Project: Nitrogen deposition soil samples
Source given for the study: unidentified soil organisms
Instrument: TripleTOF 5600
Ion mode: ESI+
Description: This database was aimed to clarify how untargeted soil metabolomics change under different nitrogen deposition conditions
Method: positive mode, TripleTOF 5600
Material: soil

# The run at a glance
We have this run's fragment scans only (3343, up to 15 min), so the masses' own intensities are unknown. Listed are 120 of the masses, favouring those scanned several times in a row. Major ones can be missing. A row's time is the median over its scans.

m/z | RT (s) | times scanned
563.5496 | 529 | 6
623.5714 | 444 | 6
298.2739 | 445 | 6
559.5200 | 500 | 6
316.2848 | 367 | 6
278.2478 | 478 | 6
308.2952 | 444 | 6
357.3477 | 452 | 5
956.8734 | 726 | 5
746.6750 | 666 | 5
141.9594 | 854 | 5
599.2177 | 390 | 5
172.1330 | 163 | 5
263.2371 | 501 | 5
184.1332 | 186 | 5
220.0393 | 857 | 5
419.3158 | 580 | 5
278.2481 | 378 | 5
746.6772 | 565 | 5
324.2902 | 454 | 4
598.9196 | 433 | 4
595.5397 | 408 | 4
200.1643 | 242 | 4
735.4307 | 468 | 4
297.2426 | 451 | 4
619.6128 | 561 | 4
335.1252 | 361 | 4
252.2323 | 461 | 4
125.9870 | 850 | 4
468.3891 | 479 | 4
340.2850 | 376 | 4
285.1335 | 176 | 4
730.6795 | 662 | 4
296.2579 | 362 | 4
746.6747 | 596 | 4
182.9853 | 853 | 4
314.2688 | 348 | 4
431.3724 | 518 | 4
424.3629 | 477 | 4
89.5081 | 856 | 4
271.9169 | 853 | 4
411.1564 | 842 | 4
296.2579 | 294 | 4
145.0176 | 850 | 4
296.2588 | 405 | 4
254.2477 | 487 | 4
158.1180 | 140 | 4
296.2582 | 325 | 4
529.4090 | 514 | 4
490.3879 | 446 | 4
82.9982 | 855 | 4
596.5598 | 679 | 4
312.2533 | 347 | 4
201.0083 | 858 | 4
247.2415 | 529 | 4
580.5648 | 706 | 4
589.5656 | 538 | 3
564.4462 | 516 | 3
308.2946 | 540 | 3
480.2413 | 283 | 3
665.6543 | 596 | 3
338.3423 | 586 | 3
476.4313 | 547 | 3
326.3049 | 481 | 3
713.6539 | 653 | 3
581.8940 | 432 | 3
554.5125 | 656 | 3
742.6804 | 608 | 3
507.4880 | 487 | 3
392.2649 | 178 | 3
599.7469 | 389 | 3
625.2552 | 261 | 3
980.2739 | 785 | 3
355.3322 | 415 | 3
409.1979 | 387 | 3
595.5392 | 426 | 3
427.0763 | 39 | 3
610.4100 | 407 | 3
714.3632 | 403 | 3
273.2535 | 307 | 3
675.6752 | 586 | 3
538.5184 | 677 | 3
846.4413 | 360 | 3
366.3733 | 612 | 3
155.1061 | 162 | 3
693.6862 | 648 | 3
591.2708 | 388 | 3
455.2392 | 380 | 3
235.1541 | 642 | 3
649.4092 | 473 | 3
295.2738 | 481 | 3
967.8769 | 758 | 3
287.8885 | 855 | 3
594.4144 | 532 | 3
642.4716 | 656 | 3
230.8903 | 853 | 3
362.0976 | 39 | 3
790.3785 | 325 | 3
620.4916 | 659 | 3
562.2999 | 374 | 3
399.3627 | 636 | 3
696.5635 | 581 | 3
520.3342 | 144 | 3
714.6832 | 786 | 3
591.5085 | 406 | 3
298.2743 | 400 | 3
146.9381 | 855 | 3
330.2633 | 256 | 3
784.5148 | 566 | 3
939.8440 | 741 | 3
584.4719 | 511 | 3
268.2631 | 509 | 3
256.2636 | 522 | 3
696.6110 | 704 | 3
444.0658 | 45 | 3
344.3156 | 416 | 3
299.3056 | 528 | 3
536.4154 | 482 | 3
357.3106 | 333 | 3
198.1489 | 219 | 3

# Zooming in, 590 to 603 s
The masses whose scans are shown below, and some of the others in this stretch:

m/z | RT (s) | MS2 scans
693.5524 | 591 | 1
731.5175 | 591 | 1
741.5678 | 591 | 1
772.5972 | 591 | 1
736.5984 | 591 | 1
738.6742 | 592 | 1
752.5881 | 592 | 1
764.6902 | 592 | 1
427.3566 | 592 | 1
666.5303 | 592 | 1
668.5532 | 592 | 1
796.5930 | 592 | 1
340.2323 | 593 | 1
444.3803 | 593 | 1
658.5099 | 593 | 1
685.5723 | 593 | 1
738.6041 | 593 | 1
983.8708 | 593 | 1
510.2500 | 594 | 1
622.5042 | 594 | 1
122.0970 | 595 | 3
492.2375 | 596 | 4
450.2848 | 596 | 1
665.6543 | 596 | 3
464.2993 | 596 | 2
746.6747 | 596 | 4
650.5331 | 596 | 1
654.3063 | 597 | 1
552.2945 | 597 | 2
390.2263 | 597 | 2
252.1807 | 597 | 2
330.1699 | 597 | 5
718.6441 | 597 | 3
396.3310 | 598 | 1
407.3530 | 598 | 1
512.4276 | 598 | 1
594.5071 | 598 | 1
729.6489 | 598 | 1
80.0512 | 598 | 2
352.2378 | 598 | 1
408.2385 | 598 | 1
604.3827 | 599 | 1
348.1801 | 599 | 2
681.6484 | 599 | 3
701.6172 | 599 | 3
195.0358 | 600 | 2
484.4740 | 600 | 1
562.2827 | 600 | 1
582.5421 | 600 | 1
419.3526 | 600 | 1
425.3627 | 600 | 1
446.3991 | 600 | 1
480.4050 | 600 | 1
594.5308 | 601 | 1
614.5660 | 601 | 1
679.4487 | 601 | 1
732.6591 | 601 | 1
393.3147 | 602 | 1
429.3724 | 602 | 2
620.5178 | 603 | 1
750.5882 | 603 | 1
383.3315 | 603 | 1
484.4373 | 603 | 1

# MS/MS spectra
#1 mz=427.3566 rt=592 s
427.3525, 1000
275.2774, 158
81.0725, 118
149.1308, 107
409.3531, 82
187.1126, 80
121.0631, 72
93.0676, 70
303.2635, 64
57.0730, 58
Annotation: No formula scored well. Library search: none.

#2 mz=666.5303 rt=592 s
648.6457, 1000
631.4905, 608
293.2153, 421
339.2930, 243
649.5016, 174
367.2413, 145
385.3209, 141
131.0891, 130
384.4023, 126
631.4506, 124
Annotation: Ion formula C39H72NO7+; adduct and structure open. (p = 0.94).
Peaks: 293.2153 C21H27N+•; 339.2930 C24H37N+•; 631.4905 C39H67O6+ (H2O + NH3 lost); 649.5016 C39H69O7+ (NH3 lost)

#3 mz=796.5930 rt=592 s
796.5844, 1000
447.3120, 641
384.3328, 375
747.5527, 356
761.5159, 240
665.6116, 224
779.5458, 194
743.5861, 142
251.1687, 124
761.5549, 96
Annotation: Precursor loses H2O + NH3 to 761.5549. No formula scored well. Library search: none.

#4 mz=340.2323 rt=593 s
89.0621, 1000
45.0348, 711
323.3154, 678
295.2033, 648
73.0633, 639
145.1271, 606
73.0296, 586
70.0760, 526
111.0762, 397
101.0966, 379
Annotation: Tentative composition C15H34NO7+. This scan alone may not settle the call.

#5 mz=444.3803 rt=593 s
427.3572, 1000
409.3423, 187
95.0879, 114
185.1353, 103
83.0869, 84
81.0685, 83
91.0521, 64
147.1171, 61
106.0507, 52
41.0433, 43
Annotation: Precursor loses H2O + NH3 to 409.3423. Low-mass fragments fit 147.1171 C11H15+, 106.0507 C3H8NO3+. No formula scored well. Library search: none.

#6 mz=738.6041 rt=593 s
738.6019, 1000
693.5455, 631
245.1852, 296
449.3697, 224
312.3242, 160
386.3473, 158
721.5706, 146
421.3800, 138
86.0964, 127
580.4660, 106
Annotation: Precursor loses C2H7N to 693.5455. Low-mass fragments fit 86.0964 C5H12N+. Commonly read as 86.0964 (leucine or isoleucine immonium), though other structures fit. No formula scored well. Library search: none.

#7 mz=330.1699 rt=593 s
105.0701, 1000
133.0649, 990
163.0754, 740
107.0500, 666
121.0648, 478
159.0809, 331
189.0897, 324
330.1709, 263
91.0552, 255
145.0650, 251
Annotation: Ion formula C19H24NO4+; adduct and structure open. (p = 1.00). Class: Benzene and substituted derivatives.
Peaks: 91.0552 C7H7+; 105.0701 C8H9+; 107.0500 C7H7O+; 121.0648 C8H9O+; 133.0649 C9H9O+ (C10H15NO3 lost); 145.0650 C10H9O+ (C9H15NO3 lost); 159.0809 C11H11O+ (C8H13NO3 lost); 163.0754 C10H11O2+ (C9H13NO2 lost); 330.1709 precursor

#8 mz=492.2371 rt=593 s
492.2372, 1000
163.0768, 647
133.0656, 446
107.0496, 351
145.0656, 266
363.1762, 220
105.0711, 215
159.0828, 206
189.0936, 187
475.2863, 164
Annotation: Ion formula C29H34NO6+; adduct and structure open. (p = 0.99).
Peaks: 105.0711 C8H9+; 107.0496 C7H7O+; 133.0656 C9H9O+; 145.0656 C10H9O+; 363.1762 C27H23O+; 492.2372 precursor

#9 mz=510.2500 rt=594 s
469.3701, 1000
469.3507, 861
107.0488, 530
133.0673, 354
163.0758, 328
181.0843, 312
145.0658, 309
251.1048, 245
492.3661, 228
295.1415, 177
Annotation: Tentative composition C29H36NO7+. Another ion of the same compound would help confirm this.

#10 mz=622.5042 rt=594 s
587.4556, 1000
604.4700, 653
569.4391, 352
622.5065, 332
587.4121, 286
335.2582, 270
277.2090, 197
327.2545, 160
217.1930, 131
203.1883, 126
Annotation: Tentative composition C37H68NO6+.

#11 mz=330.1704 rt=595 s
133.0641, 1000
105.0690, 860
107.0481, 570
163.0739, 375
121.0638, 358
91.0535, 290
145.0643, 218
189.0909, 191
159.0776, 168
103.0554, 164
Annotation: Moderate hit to 2,2`-{Methylenebis[(4,1-phenylene)oxymethylene]}bis(oxirane), c1cc(OCC2CO2)ccc1Cc1ccc(OCC2CO2)cc1; C19H20O4 as [M+NH4]+. The formula is firmer than the structure.
Peaks: 91.0535 C7H7+; 103.0554 C8H7+; 107.0481 C7H7O+; 121.0638 C8H9O+; 133.0641 C9H9O+ (C10H15NO3 lost); 145.0643 C10H9O+ (C9H15NO3 lost); 189.0909 C12H13O2+ (C7H11NO2 lost)

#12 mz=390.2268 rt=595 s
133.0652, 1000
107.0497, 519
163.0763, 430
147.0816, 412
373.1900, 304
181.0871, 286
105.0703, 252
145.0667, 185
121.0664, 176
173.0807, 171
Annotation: Ion formula C22H32NO5+; adduct and structure open. (p = 0.99).
Peaks: 105.0703 C8H9+; 107.0497 C7H7O+; 133.0652 C9H9O+; 147.0816 C10H11O+; 163.0763 C10H11O2+; 173.0807 C8H13O4+; 181.0871 C10H13O3+

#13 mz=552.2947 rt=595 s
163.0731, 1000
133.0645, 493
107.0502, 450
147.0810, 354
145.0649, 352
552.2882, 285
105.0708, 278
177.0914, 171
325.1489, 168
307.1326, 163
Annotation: Tentative composition C32H42NO7+. This scan alone may not settle the call. (p = 0.79).
Peaks: 105.0708 C8H9+; 107.0502 C7H7O+; 133.0645 C9H9O+; 145.0649 C10H9O+; 147.0810 C10H11O+; 177.0914 C11H13O2+; 307.1326 C20H19O3+

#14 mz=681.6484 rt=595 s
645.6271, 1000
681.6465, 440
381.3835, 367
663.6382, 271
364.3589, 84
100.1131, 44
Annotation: C42H85N2O4+; most likely C42H84N2O4 as [M+H]+. No structure assigned. (p = 0.98). Class: Fatty Acyls.
Peaks: 100.1131 C6H14N+; 364.3589 C24H46NO+; 381.3835 C24H49N2O+; 645.6271 C42H81N2O2+ (2 H2O lost); 663.6382 C42H83N2O3+ (H2O lost); 681.6465 precursor
Structure candidates for C42H84N2O4 [M+H]+, most likely first: CCCCCCC(O)CCCCCCCCCCC(=O)NCCCCCCNC(=O)CCCCCCCCCCC(O)CCCCCC (46%); CCCCCCCCC(O)CCCCCCCCC(=O)NCCCCCCNC(=O)CCCCCCCCC(O)CCCCCCCC (5%); none of these (49%)

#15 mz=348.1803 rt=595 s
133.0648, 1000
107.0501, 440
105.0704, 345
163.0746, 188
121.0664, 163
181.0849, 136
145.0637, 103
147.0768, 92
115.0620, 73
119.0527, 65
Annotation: C19H26NO5+; most likely C19H22O5 as [M+NH4]+. No structure assigned. (p = 0.74).
Peaks: 105.0704 C8H9+; 107.0501 C7H7O+; 133.0648 C9H9O+; 163.0746 C10H11O2+ (C9H15NO3 lost); 181.0849 C10H13O3+ (C9H13NO2 lost)
Structure candidates for C19H22O5 [M+NH4]+, most likely first: OCC(O)COc1ccc(Cc2ccc(OCC3CO3)cc2)cc1 (13%); OCC(O)COc1ccccc1Cc1ccccc1OCC1CO1 (6%); OCC(O)COc1ccccc1Cc1ccc(OCC2CO2)cc1 (5%); none of these (76%)

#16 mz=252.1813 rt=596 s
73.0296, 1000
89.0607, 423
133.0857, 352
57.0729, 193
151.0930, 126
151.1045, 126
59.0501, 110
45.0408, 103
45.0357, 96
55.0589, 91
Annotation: Ion formula C11H26NO5+; adduct and structure open. Another ion of the same compound would help confirm this.

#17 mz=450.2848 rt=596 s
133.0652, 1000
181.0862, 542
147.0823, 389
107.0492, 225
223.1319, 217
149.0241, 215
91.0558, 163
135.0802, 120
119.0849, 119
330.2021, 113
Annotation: C25H40NO6+; most likely C25H36O6 as [M+NH4]+. No structure assigned. (p = 0.97). Class: Benzene and substituted derivatives.
Peaks: 107.0492 C7H7O+; 119.0849 C9H11+; 133.0652 C9H9O+; 135.0802 C9H11O+; 149.0241 C8H5O3+; 181.0862 C10H13O3+; 223.1319 C13H19O3+

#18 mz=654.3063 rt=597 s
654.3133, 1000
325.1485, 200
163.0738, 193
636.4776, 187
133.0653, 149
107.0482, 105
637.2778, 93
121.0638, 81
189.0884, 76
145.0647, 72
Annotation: Precursor loses NH3 to 637.2778. No formula scored well. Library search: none.

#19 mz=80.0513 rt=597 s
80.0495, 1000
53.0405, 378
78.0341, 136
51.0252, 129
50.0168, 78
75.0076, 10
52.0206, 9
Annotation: Ion formula C5H6N+; adduct and structure open.

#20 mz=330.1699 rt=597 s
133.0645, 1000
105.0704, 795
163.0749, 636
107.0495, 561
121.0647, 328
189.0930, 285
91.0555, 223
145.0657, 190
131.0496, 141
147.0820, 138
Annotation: Formula C19H20O4, ion [M+NH4]+. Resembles 2,2`-{Methylenebis[(4,1-phenylene)oxymethylene]}bis(oxirane) (c1cc(OCC2CO2)ccc1Cc1ccc(OCC2CO2)cc1) but not peak for peak; possibly an isomer.
Peaks: 107.0495 C7H7O+; 121.0647 C8H9O+; 133.0645 C9H9O+ (C10H15NO3 lost); 145.0657 C10H9O+ (C9H15NO3 lost); 163.0749 C10H11O2+ (C9H13NO2 lost)

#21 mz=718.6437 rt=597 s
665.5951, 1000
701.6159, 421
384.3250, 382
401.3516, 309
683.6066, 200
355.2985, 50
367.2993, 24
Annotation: C44H84N3O4+; most likely C44H80N2O4 as [M+NH4]+. No structure assigned. (p = 0.72).
Peaks: 401.3516 C26H45N2O+; 665.5951 C44H77N2O2+ (2 H2O + NH3 lost); 683.6066 C44H79N2O3+ (H2O + NH3 lost); 701.6159 C44H81N2O4+ (NH3 lost)

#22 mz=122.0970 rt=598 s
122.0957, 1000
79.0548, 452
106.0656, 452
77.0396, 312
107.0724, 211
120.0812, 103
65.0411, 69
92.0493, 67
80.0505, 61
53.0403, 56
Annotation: C8H12N+; most likely C8H11N as [M+H]+. No structure assigned. (p = 1.00). Class: Pyridines and derivatives.
Peaks: 77.0396 C6H5+ (C2H7N lost); 79.0548 C6H7+ (C2H5N lost); 80.0505 C5H6N+ (C3H6 lost); 92.0493 C6H6N+ (C2H6 lost); 106.0656 C7H8N+ (CH4 lost); 107.0724 C7H9N+•; 122.0957 precursor
Structure candidates for C8H11N [M+H]+, most likely first: 2,4,6-Trimethylpyridine, Cc1cc(C)nc(C)c1 (28%); 2,3,6-trimethylpyridine, Cc1ccc(C)c(C)n1 (6%); 2,3,5-Trimethylpyridine, Cc1cnc(C)c(C)c1 (4%); none of these (62%)

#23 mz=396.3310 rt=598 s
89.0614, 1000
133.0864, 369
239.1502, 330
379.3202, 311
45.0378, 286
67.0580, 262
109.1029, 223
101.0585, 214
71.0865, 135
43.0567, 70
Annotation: Low-mass fragments fit 133.0864 C6H13O3+, 71.0865 C5H11+. Commonly read as 133.0864 (polyethylene glycol unit), though other structures fit. No formula scored well. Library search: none.

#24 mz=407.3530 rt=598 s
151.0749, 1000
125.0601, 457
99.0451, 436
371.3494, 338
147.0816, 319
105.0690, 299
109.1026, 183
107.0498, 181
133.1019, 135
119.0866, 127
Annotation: Ranked ion formulas (unconfirmed): C26H47O3+, score 0.77. If C26H47O3+: peaks explained: 151.0749 C9H11O2+, 147.0816 C10H11O+, 133.1019 C10H13+, 125.0601 C7H9O2+, 119.0866 C9H11+, 107.0498 C7H7O+, 105.0690 C8H9+, 99.0451 C5H7O2+. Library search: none.

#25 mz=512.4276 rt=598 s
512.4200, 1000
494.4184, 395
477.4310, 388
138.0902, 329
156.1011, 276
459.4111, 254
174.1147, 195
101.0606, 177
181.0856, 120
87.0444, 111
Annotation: Precursor loses H2O to 494.4184. Low-mass fragments fit 101.0606 C5H9O2+, 87.0444 C4H7O2+. No formula scored well. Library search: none.

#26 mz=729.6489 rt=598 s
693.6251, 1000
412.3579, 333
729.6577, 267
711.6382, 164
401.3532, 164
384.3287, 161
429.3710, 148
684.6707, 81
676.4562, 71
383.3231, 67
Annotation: Tentative composition C46H85N2O4+.

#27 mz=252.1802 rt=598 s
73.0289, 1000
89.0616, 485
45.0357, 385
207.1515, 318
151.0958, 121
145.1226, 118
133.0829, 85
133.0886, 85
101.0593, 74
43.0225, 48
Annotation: Ion formula C11H26NO5+; adduct and structure open. Another ion of the same compound would help confirm this. (p = 0.97).
Peaks: 73.0289 C3H5O2+; 101.0593 C5H9O2+; 145.1226 C8H17O2+ (C3H9NO3 lost); 151.0958 C6H15O4+ (C5H11NO lost)

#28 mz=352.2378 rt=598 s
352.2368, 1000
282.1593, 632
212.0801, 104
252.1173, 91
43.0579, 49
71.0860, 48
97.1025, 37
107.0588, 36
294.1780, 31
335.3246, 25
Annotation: [M+H]+ of C22H29N3O, probably CCC(C)(C)c1cc(-n2nc3ccccc3n2)c(O)c(C(C)(C)CC)c1. This scan alone may not settle the call. (p = 0.72).
Peaks: 71.0860 C5H11+ from *C(C)(C)CC; 282.1593 C17H20N3O+ (C5H10 lost); 352.2368 precursor
Structure candidates for C22H29N3O [M+H]+, most likely first: CCC(C)(C)c1cc(-n2nc3ccccc3n2)c(O)c(C(C)(C)CC)c1 (72%); none of these (28%)

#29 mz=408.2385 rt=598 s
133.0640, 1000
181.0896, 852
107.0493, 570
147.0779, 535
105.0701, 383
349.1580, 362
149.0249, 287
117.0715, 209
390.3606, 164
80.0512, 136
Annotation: Ion formula C22H34NO6+; adduct and structure open. Another ion of the same compound would help confirm this. (p = 0.95).
Peaks: 105.0701 C8H9+; 107.0493 C7H7O+; 133.0640 C9H9O+; 181.0896 C13H11N+•

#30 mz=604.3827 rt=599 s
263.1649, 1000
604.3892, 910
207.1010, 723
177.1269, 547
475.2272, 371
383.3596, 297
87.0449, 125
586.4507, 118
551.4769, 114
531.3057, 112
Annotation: [M+NH4]+ of C34H50O8; best candidate, uncertain: Cc1cc(CCC(=O)OCCOCCOCCOC(=O)CCc2cc(C)c(O)c(C(C)(C)C)c2)cc(C(C)(C)C)c1O. (p = 0.53). Class: Benzene and substituted derivatives.
Peaks: 87.0449 C4H7O2+; 177.1269 C12H17O+; 207.1010 C12H15O3+; 263.1649 C16H23O3+; 604.3892 precursor
Structure candidates for C34H50O8 [M+NH4]+, most likely first: Cc1cc(CCC(=O)OCCOCCOCCOC(=O)CCc2cc(C)c(O)c(C(C)(C)C)c2)cc(C(C)(C)C)c1O (53%); Cc1cc(O)c(C(C)(C)C)cc1CCC(=O)OCCOCCOCCOC(=O)CCc1cc(C(C)(C)C)c(O)cc1C (5%); none of these (42%)

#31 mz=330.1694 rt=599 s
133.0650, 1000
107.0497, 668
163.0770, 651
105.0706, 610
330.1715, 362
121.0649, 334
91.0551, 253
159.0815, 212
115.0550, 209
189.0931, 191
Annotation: [M+NH4]+ of C19H20O4; a weak lead is c1cc(OCC2CO2)ccc1Cc1ccc(OCC2CO2)cc1 or something close to it. (p = 0.56). Class: Benzene and substituted derivatives.
Peaks: 91.0551 C7H7+; 105.0706 C8H9+; 107.0497 C7H7O+; 115.0550 C9H7+; 121.0649 C8H9O+; 133.0650 C9H9O+ (C10H15NO3 lost); 159.0815 C11H11O+ (C8H13NO3 lost); 330.1715 precursor
Structure candidates for C19H20O4 [M+NH4]+, most likely first: c1cc(OCC2CO2)ccc1Cc1ccc(OCC2CO2)cc1 (30%); c1ccc(OCC2CO2)c(Cc2ccccc2OCC2CO2)c1 (12%); c1ccc(OCC2CO2)c(Cc2ccc(OCC3CO3)cc2)c1 (7%); none of these (51%)

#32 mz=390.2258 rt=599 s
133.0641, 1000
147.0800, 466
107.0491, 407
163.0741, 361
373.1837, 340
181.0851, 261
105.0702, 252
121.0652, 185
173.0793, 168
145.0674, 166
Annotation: Ion formula C22H32NO5+; adduct and structure open. (p = 0.99).
Peaks: 105.0702 C8H9+; 107.0491 C7H7O+; 121.0652 C8H9O+; 133.0641 C9H9O+; 147.0800 C10H11O+; 181.0851 C10H13O3+

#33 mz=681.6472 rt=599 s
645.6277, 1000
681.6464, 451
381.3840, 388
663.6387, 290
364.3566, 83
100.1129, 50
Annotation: C42H85N2O4+; most likely C42H84N2O4 as [M+H]+. No structure assigned. (p = 0.98). Class: Fatty Acyls.
Peaks: 100.1129 C6H14N+; 364.3566 C24H46NO+; 381.3840 C24H49N2O+; 645.6277 C42H81N2O2+ (2 H2O lost); 663.6387 C42H83N2O3+ (H2O lost); 681.6464 precursor
Structure candidates for C42H84N2O4 [M+H]+, most likely first: CCCCCCC(O)CCCCCCCCCCC(=O)NCCCCCCNC(=O)CCCCCCCCCCC(O)CCCCCC (46%); CCCCCCCCC(O)CCCCCCCCC(=O)NCCCCCCNC(=O)CCCCCCCCC(O)CCCCCCCC (5%); none of these (49%)

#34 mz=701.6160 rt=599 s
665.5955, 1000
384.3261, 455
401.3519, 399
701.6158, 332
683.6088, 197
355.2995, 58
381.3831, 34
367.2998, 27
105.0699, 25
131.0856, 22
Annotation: [M+H]+ of C44H80N2O4; a weak lead is CCCCCCC(O)CCCCCCCCCCC(=O)NCc1cccc(CNC(=O)CCCCCCCCCCC(O)CCCCCC)c1 or something close to it. (p = 0.55). Class: Fatty Acyls.
Peaks: 355.2995 C25H39O+; 384.3261 C26H42NO+; 401.3519 C26H45N2O+; 665.5955 C44H77N2O2+ (2 H2O lost); 683.6088 C44H79N2O3+ (H2O lost); 701.6158 precursor

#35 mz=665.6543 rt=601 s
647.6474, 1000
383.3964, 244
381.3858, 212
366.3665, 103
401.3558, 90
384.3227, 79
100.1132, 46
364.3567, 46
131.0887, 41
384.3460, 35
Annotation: C42H85N2O3+; most likely C42H84N2O3 as [M+H]+. No structure assigned. (p = 0.99). Class: Fatty Acyls.
Peaks: 100.1132 C6H14N+; 364.3567 C24H46NO+; 381.3858 C24H49N2O+; 647.6474 C42H83N2O2+ (H2O lost)
Structure candidates for C42H84N2O3 [M+H]+, most likely first: CCCCCCCCCCCCCCCCCC(=O)NCCCCCCNC(=O)CCCCCCCCCCC(O)CCCCCC (in silico) (16%); CCCCCCCCCCCCCCCCCC(=O)NCCCCCCNC(=O)CC(O)CCCCCCCCCCCCCCC (in silico) (4%); none of these (80%)

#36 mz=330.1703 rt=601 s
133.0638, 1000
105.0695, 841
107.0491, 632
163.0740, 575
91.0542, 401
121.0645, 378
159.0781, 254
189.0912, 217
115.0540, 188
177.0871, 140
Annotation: Level 3: C19H20O4 | [M+NH4]+ | 2,2`-{Methylenebis[(4,1-phenylene)oxymethylene]}bis(oxirane) or isomer | c1cc(OCC2CO2)ccc1Cc1ccc(OCC2CO2)cc1.
Peaks: 91.0542 C7H7+; 107.0491 C7H7O+; 115.0540 C9H7+; 121.0645 C8H9O+; 133.0638 C9H9O+ (C10H15NO3 lost); 189.0912 C12H13O2+ (C7H11NO2 lost)

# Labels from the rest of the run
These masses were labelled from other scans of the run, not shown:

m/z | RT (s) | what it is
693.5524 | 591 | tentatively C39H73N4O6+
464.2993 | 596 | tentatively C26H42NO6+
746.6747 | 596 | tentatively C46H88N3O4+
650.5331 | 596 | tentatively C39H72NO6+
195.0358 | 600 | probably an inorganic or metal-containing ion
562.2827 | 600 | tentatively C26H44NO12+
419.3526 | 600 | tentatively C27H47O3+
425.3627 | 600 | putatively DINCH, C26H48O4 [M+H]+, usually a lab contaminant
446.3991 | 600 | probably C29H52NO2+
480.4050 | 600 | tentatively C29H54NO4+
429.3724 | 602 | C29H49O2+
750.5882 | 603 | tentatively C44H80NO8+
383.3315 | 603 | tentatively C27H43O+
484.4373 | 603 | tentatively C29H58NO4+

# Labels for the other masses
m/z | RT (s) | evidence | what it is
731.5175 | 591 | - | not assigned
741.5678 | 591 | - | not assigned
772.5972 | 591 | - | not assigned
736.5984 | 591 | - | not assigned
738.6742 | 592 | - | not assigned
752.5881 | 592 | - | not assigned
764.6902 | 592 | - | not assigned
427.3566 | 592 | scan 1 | not assigned
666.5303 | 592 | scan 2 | C39H72NO7+
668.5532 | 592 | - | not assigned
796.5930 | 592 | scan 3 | not assigned
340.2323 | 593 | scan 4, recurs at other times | tentatively C15H34NO7+ (perhaps background, or a peak's tail)
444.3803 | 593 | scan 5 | not assigned
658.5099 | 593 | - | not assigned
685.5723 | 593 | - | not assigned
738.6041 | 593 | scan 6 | not assigned
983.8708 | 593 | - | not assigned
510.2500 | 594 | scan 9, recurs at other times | tentatively C29H36NO7+ (perhaps background, or a peak's tail)
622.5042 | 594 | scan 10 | tentatively C37H68NO6+
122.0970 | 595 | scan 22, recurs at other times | probably C8H11N [M+H]+ (perhaps background, or a peak's tail)
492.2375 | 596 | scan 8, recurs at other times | C29H34NO6+ (perhaps background, or a peak's tail)
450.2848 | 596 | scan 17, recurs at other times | probably C25H36O6 [M+NH4]+ (perhaps background, or a peak's tail)
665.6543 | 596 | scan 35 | probably C42H84N2O3 [M+H]+
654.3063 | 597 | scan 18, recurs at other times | not assigned (perhaps background, or a peak's tail)
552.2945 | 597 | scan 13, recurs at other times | tentatively C32H42NO7+ (perhaps background, or a peak's tail)
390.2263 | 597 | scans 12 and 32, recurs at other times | C22H32NO5+ (perhaps background, or a peak's tail)
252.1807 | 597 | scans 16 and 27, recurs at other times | probably C11H26NO5+ (perhaps background, or a peak's tail)
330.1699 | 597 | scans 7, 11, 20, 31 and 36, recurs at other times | tentatively 2,2`-{Methylenebis[(4,1-phenylene)oxymethylene]}bis(oxirane) or an isomer, C19H20O4 [M+NH4]+, usually a lab contaminant (perhaps background, or a peak's tail)
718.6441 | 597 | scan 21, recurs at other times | probably C44H80N2O4 [M+NH4]+ (perhaps background, or a peak's tail)
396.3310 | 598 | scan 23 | not assigned
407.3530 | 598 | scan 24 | not assigned
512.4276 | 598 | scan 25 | not assigned
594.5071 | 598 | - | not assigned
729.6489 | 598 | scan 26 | tentatively C46H85N2O4+
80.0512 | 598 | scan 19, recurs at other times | probably C5H6N+ (perhaps background, or a peak's tail)
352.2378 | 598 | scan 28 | likely CCC(C)(C)c1cc(-n2nc3ccccc3n2)c(O)c(C(C)(C)CC)c1, C22H29N3O [M+H]+, usually a lab contaminant
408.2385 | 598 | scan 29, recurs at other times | probably C22H34NO6+ (perhaps background, or a peak's tail)
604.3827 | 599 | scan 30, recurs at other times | tentatively Cc1cc(CCC(=O)OCCOCCOCCOC(=O)CCc2cc(C)c(O)c(C(C)(C)C)c2)cc(C(C)(C)C)c1O, C34H50O8 [M+NH4]+, usually a lab contaminant (perhaps background, or a peak's tail)
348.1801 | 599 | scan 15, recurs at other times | probably C19H22O5 [M+NH4]+ (perhaps background, or a peak's tail)
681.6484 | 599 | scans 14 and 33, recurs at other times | probably C42H84N2O4 [M+H]+ (perhaps background, or a peak's tail)
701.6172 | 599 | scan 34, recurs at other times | tentatively CCCCCCC(O)CCCCCCCCCCC(=O)NCc1cccc(CNC(=O)CCCCCCCCCCC(O)CCCCCC)c1 or an isomer, C44H80N2O4 [M+H]+, usually a lab contaminant (perhaps background, or a peak's tail)
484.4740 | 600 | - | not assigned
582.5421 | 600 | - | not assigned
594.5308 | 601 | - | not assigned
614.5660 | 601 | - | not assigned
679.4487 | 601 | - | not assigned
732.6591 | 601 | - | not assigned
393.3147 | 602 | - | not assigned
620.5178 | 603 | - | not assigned